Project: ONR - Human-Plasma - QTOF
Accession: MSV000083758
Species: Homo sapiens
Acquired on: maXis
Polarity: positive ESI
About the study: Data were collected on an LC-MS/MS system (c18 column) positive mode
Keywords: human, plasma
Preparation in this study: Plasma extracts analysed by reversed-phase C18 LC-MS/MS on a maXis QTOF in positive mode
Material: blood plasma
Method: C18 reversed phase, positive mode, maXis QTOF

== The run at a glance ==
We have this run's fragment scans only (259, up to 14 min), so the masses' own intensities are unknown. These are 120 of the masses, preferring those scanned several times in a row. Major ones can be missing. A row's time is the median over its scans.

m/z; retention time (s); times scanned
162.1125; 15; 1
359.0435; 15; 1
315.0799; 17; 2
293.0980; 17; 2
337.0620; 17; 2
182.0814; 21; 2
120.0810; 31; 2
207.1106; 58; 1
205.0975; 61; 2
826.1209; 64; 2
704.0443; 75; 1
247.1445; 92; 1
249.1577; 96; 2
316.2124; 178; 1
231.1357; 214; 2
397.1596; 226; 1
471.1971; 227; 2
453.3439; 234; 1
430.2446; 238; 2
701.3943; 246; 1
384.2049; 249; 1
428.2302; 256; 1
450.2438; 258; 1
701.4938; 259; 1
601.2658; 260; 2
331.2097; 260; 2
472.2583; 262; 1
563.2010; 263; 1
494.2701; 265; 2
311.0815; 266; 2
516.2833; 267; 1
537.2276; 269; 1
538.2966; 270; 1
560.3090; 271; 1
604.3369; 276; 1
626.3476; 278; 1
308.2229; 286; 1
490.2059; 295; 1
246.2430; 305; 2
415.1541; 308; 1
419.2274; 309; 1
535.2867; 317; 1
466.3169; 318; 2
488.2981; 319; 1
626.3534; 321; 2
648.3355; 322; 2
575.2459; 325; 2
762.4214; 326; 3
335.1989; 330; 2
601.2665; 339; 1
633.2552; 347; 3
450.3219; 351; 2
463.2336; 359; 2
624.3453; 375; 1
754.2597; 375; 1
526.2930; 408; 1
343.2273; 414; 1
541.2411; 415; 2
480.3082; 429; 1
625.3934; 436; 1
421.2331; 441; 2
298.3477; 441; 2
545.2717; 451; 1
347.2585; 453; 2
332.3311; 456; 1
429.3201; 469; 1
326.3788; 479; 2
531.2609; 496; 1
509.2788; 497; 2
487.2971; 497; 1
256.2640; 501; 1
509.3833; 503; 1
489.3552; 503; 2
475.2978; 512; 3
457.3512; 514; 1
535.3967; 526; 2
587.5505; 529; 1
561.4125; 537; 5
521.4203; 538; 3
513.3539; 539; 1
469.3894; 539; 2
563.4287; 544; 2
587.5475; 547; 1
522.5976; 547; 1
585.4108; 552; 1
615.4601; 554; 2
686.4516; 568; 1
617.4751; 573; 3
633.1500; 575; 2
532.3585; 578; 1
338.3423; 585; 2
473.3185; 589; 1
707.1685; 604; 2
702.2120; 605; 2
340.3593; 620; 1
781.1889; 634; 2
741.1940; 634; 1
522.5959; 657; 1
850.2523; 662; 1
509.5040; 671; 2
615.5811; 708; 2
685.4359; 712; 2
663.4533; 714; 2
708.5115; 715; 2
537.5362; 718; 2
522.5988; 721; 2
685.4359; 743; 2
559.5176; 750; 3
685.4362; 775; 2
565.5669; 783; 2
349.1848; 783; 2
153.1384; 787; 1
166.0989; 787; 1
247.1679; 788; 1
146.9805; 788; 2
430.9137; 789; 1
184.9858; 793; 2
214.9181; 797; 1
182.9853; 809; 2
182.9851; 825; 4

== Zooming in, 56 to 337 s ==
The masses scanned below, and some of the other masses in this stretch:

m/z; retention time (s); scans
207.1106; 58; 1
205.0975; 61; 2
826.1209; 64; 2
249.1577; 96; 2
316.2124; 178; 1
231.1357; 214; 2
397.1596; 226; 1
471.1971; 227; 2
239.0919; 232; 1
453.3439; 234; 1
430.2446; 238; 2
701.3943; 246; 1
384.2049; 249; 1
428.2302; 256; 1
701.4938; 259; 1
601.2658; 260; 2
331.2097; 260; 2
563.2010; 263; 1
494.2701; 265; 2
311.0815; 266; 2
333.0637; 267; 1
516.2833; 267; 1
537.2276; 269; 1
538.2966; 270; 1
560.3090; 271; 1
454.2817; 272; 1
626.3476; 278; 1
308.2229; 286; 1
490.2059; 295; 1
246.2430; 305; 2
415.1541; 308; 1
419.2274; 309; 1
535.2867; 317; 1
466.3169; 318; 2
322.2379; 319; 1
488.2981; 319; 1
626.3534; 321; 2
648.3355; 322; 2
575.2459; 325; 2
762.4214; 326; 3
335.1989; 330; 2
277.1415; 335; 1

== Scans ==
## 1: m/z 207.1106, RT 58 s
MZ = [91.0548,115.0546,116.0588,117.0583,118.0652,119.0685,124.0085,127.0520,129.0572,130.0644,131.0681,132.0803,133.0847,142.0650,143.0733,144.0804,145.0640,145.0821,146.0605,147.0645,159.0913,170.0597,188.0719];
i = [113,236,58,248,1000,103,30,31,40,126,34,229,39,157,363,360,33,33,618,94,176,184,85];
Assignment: The ion is C9H16N2NaO2+. Another ion of the same compound would help confirm this. Some main peaks are unassigned, so the spectrum may be mixed.

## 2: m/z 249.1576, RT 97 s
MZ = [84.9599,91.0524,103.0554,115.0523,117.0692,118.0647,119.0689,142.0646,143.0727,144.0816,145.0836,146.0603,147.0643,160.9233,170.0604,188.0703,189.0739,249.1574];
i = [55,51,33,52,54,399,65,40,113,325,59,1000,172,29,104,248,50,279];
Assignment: The ion is C12H22N2NaO2+. Another ion of the same compound would help confirm this. Some main peaks are unassigned, so the spectrum may be mixed.

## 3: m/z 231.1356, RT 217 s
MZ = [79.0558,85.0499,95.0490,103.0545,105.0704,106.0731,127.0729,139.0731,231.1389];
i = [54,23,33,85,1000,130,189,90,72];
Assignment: C11H15N6+; most likely C11H14N6 as [M+H]+. No structure assigned.
Possible structures for C11H14N6 [M+H]+ (probability): 2-N-[(2-methylphenyl)methyl]-1,3,5-triazine-2,4,6-triamine, Cc1ccccc1CNc1nc(N)nc(N)n1 (0.50); 2-N-[(4-methylphenyl)methyl]-1,3,5-triazine-2,4,6-triamine, Cc1ccc(CNc2nc(N)nc(N)n2)cc1 (0.04); something else (0.46)

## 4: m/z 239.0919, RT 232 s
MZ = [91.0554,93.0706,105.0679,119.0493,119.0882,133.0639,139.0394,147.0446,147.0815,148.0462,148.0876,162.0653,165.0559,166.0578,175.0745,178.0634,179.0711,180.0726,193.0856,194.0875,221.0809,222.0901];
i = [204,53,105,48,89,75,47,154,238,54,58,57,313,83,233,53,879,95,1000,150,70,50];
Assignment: C12H15O5+; most likely C12H14O5 as [M+H]+. No structure assigned. A better scan would help confirm this.
Assigned peaks: m/z 221.0809 C12H13O4+ loss of H2O; m/z 193.0856 C11H13O3+ loss of CH2O2; m/z 179.0711 C10H11O3+ loss of C2H4O2; m/z 147.0815 C10H11O+ loss of C2H4O4; m/z 147.0446 C9H7O2+ loss of C3H8O3; m/z 139.0394 C7H7O3+; m/z 119.0493 C8H7O+; m/z 93.0706 C7H9+; m/z 91.0554 C7H7+

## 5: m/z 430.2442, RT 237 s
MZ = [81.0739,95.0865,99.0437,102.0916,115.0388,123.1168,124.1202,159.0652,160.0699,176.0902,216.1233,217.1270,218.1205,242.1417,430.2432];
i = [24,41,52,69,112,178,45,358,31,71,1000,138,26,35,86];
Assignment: [M+H]+ of C21H35NO8, probably COC(=O)CCC(=O)OCCN1C(C)(C)CC(OC(=O)CCC(=O)OC)CC1(C)C.
Possible structures for C21H35NO8 [M+H]+ (probability): COC(=O)CCC(=O)OCCN1C(C)(C)CC(OC(=O)CCC(=O)OC)CC1(C)C (0.78); something else (0.22)
Assigned peaks: m/z 430.2432 C21H36NO8+ (precursor); m/z 216.1233 C10H18NO4+; m/z 159.0652 C7H11O4+; m/z 123.1168 C9H15+; m/z 115.0388 C5H7O3+; m/z 102.0916 C5H12NO+; m/z 99.0437 C5H7O2+; m/z 95.0865 C7H11+

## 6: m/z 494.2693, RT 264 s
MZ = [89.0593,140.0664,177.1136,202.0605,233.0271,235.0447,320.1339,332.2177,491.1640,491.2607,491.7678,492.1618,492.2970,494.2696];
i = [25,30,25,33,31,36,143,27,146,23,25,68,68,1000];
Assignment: Precursor loses C6H10O5 to 332.2177. Fragments with one fitting formula: 89.0593 C4H9O2+. Possible markers: 89.0593 (polyethylene glycol unit).

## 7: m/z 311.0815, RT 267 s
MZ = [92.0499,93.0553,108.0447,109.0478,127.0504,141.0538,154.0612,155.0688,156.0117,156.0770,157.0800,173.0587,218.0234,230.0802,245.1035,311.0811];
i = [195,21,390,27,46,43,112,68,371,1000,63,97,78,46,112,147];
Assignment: [M+H]+ of C12H14N4O4S, probably Sulfadimethoxine, COc1cc(NS(=O)(=O)c2ccc(N)cc2)nc(OC)n1. Likely class: Benzene and substituted derivatives.
Possible structures for C12H14N4O4S [M+H]+ (probability): Sulfadimethoxine, COc1cc(NS(=O)(=O)c2ccc(N)cc2)nc(OC)n1 (0.79); sulphamoprine, COc1cc(OC)nc(NS(=O)(=O)c2ccc(N)cc2)n1 (0.09); Sulfadoxine, COc1ncnc(NS(=O)(=O)c2ccc(N)cc2)c1OC (0.05); something else (0.07)
Assigned peaks: m/z 311.0811 C12H15N4O4S+ (precursor); m/z 245.1035 C12H13N4O2+ loss of H2O2S; m/z 218.0234 C6H8N3O4S+ loss of C6H7N; m/z 156.0770 C6H10N3O2+; m/z 156.0117 C6H6NO2S+; m/z 154.0612 C6H8N3O2+; m/z 127.0504 C5H7N2O2+; m/z 108.0447 C6H6NO+; m/z 92.0499 C6H6N+

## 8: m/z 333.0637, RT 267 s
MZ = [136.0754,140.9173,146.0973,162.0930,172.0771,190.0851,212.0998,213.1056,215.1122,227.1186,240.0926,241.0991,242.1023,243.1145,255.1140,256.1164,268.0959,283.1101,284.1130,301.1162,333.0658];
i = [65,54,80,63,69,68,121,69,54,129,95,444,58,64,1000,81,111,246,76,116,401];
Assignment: Comes out with scan 7, and together they fit one molecule, C12H14N4O4S, as [M+H]+ there and [M+Na]+ here. So this ion is probably C12H14N4NaO4S+.

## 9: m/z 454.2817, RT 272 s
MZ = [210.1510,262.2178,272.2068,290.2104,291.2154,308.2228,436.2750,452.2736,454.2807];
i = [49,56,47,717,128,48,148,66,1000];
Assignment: Ion formula probably C24H40NO7+. A better scan would help confirm this.
Assigned peaks: m/z 308.2228 C18H30NO3+; m/z 262.2178 C17H28NO+

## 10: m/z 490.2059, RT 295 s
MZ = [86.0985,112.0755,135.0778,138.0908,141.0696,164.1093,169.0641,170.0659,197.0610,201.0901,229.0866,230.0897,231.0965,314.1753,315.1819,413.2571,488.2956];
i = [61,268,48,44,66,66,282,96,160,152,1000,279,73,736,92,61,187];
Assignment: C25H32NO9+; most likely C25H31NO9 as [M+H]+. No structure assigned. Likely class: Organooxygen compounds.
Possible structures for C25H31NO9 [M+H]+ (probability): COc1cc(C=CC=CC=CC(=O)N2CCCCC2)ccc1OC1OC(C(=O)O)C(O)C(O)C1O (in silico) (0.15); something else (0.85)
Assigned peaks: m/z 315.1819 C16H27O6+; m/z 314.1753 C19H24NO3+; m/z 229.0866 C14H13O3+; m/z 197.0610 C13H9O2+; m/z 169.0641 C12H9O+; m/z 141.0696 C11H9+; m/z 138.0908 C8H12NO+; m/z 112.0755 C6H10NO+

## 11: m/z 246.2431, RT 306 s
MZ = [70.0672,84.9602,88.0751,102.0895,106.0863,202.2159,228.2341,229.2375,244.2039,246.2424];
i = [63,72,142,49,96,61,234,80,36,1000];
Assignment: The ion is C14H32NO2+. A better scan would help confirm this.

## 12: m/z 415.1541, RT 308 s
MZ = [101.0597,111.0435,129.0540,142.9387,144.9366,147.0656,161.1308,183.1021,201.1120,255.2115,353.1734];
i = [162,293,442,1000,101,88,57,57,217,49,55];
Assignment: Fragments with one fitting formula: 147.0656 C6H11O4+, 101.0597 C5H9O2+.

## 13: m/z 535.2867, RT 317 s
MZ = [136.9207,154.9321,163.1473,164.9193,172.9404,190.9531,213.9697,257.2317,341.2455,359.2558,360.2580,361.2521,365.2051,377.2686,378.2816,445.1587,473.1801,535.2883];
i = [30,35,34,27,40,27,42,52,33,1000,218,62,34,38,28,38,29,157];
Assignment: C27H44NaO9+; most likely C27H44O9 as [M+Na]+. No structure assigned. A better scan would help confirm this.
Possible structures for C27H44O9 [M+Na]+ (probability): Pregnanetriol 3a-O-b-glucuronide, CC(O)C1(O)CCC2C3CCC4CC(OC5OC(C(=O)O)C(O)C(O)C5O)CCC4(C)C3CCC21C (0.07); CC(O)C1CCC2C3CC(O)C4CC(OC5OC(C(=O)O)C(O)C(O)C5O)CCC4(C)C3CCC12C (0.03); something else (0.90)
Assigned peaks: m/z 535.2883 C27H44NaO9+ (precursor); m/z 359.2558 C21H36NaO3+

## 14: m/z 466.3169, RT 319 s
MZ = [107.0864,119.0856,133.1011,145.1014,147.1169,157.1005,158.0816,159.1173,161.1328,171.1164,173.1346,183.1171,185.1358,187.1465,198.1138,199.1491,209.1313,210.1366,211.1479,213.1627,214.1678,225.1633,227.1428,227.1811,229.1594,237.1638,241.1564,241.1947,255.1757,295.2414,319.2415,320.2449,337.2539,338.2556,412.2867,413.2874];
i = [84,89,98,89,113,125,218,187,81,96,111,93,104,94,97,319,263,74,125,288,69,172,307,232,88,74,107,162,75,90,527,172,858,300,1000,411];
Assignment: Putatively glycocholic acid (C26H43NO6, [M+H]+): C1C(O)CCC2(C)C1CC(O)C1C2CC(O)C2(C)C(C(C)CCC(O)=NCC(=O)O)CCC12.
Assigned peaks: m/z 412.2867 C26H38NO3+ loss of 3 H2O; m/z 337.2539 C24H33O+; m/z 319.2415 C24H31+; m/z 241.1947 C18H25+; m/z 237.1638 C18H21+; m/z 229.1594 C16H21O+; m/z 227.1428 C16H19O+; m/z 225.1633 C17H21+; m/z 211.1479 C16H19+; m/z 199.1491 C15H19+; m/z 183.1171 C14H15+; m/z 171.1164 C13H15+; m/z 161.1328 C12H17+; m/z 159.1173 C12H15+; m/z 158.0816 C7H12NO3+; m/z 157.1005 C12H13+; m/z 147.1169 C11H15+; m/z 145.1014 C11H13+; m/z 133.1011 C10H13+; m/z 119.0856 C9H11+; m/z 107.0864 C8H11+

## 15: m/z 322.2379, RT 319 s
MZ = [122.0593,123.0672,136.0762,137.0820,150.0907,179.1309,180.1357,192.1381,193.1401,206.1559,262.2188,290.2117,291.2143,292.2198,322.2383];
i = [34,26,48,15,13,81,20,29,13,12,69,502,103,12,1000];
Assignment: C19H32NO3+; most likely C19H31NO3 as [M+H]+. No structure assigned. A better scan would help confirm this.
Assigned peaks: m/z 322.2383 C19H32NO3+ (precursor); m/z 290.2117 C18H28NO2+ loss of CH4O; m/z 192.1381 C12H18NO+; m/z 179.1309 C11H17NO+•; m/z 136.0762 C8H10NO+; m/z 122.0593 C7H8NO+

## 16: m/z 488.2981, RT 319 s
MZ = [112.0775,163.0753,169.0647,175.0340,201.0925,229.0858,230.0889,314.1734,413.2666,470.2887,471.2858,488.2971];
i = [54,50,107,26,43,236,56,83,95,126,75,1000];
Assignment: Appears at about the same time as scan 14, and the two masses fit one molecule, C26H43NO6, as [M+H]+ there and [M+Na]+ here. [M+Na]+ of C26H43NO6; a weak lead is glycocholic acid, CC(CCC(=O)NCC(=O)O)C1CCC2C3C(O)CC4CC(O)CCC4(C)C3CC(O)C12C or something close to it.
Possible structures for C26H43NO6 [M+Na]+ (probability): glycohyocholic acid, CC(CCC(=O)NCC(=O)O)C1CCC2C3C(O)C(O)C4CC(O)CCC4(C)C3CCC12C (0.08); glycocholic acid, CC(CCC(=O)NCC(=O)O)C1CCC2C3C(O)CC4CC(O)CCC4(C)C3CC(O)C12C (0.08); something else (0.84)
Assigned peaks: m/z 488.2971 C26H43NNaO6+ (precursor); m/z 470.2887 C26H41NNaO5+ loss of H2O; m/z 413.2666 C24H38NaO4+ loss of C2H5NO2; m/z 314.1734 C17H25NNaO3+; m/z 229.0858 C14H13O3+; m/z 169.0647 C12H9O+; m/z 163.0753 C10H11O2+

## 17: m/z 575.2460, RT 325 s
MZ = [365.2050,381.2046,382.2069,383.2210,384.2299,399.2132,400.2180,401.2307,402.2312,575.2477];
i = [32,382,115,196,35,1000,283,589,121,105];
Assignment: C28H40NaO11+; most likely C28H40O11 as [M+Na]+. No structure assigned.
Assigned peaks: m/z 575.2477 C28H40NaO11+ (precursor); m/z 401.2307 C22H34NaO5+; m/z 399.2132 C22H32NaO5+; m/z 381.2046 C22H30NaO4+

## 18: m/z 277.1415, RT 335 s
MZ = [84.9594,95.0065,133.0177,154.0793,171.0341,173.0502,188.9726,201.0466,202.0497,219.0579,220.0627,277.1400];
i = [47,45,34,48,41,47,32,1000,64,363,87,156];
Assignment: The ion is C14H22NaO4+. Another ion of the same compound would help confirm this. Some main peaks are unassigned, so the spectrum may be mixed.

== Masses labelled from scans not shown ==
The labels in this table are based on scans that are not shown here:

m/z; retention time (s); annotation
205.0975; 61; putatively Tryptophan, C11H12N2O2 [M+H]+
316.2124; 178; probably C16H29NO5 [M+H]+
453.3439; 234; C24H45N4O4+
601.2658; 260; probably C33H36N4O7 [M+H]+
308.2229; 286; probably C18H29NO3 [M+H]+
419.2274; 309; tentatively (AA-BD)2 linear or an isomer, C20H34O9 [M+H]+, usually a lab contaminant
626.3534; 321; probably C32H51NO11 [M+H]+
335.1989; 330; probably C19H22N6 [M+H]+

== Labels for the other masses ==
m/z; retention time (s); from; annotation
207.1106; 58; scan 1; probably C9H16N2NaO2+ (the spectrum may be mixed)
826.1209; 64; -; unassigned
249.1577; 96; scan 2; probably C12H22N2NaO2+ (the spectrum may be mixed)
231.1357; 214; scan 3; probably C11H14N6 [M+H]+
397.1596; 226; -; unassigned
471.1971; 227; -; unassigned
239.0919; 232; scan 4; probably C12H14O5 [M+H]+
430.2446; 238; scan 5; likely COC(=O)CCC(=O)OCCN1C(C)(C)CC(OC(=O)CCC(=O)OC)CC1(C)C, C21H35NO8 [M+H]+, usually a lab contaminant
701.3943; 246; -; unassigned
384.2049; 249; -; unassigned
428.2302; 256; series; probably an ethoxylated polymer, one of a series 44.026 Da apart in neutral mass
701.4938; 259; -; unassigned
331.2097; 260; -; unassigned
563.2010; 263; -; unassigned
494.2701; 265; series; probably an ethoxylated polymer, one of a series 44.026 Da apart in neutral mass
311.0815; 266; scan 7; likely Sulfadimethoxine, C12H14N4O4S [M+H]+, often an added standard
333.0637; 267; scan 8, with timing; probably [M+Na]+ of the molecule that gives 311.0815 (likely Sulfadimethoxine), often an added standard
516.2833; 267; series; probably an ethoxylated polymer, one of a series 44.026 Da apart in neutral mass
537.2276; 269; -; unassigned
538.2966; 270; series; probably an ethoxylated polymer, one of a series 44.026 Da apart in neutral mass
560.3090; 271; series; probably an ethoxylated polymer, one of a series 44.026 Da apart in neutral mass
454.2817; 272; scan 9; tentatively C24H40NO7+
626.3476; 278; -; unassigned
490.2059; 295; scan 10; probably C25H31NO9 [M+H]+
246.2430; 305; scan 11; probably C14H32NO2+
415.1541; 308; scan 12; unassigned
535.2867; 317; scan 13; probably C27H44O9 [M+Na]+
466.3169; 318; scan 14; putatively glycocholic acid, C26H43NO6 [M+H]+
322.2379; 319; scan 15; probably C19H31NO3 [M+H]+
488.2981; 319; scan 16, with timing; probably [M+Na]+ of the molecule that gives 466.3169 (putatively glycocholic acid)
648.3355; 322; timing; probably [M+Na]+ of the molecule that gives 626.3534 (C32H51NO11)
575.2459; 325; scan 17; probably C28H40O11 [M+Na]+
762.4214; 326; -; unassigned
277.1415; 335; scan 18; probably C14H22NaO4+ (the spectrum may be mixed)

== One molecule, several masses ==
- At 266 s, 2 masses probably come from one molecule, likely Sulfadimethoxine (C12H14N4O4S), often an added standard: 311.0815 [M+H]+ and 333.0637 [M+Na]+.
- At 318 s, 2 masses probably come from one molecule, putatively glycocholic acid (C26H43NO6): 466.3169 [M+H]+ and 488.2981 [M+Na]+.
- At 321 s, 2 masses probably come from one molecule, C32H51NO11: 626.3534 [M+H]+ and 648.3355 [M+Na]+.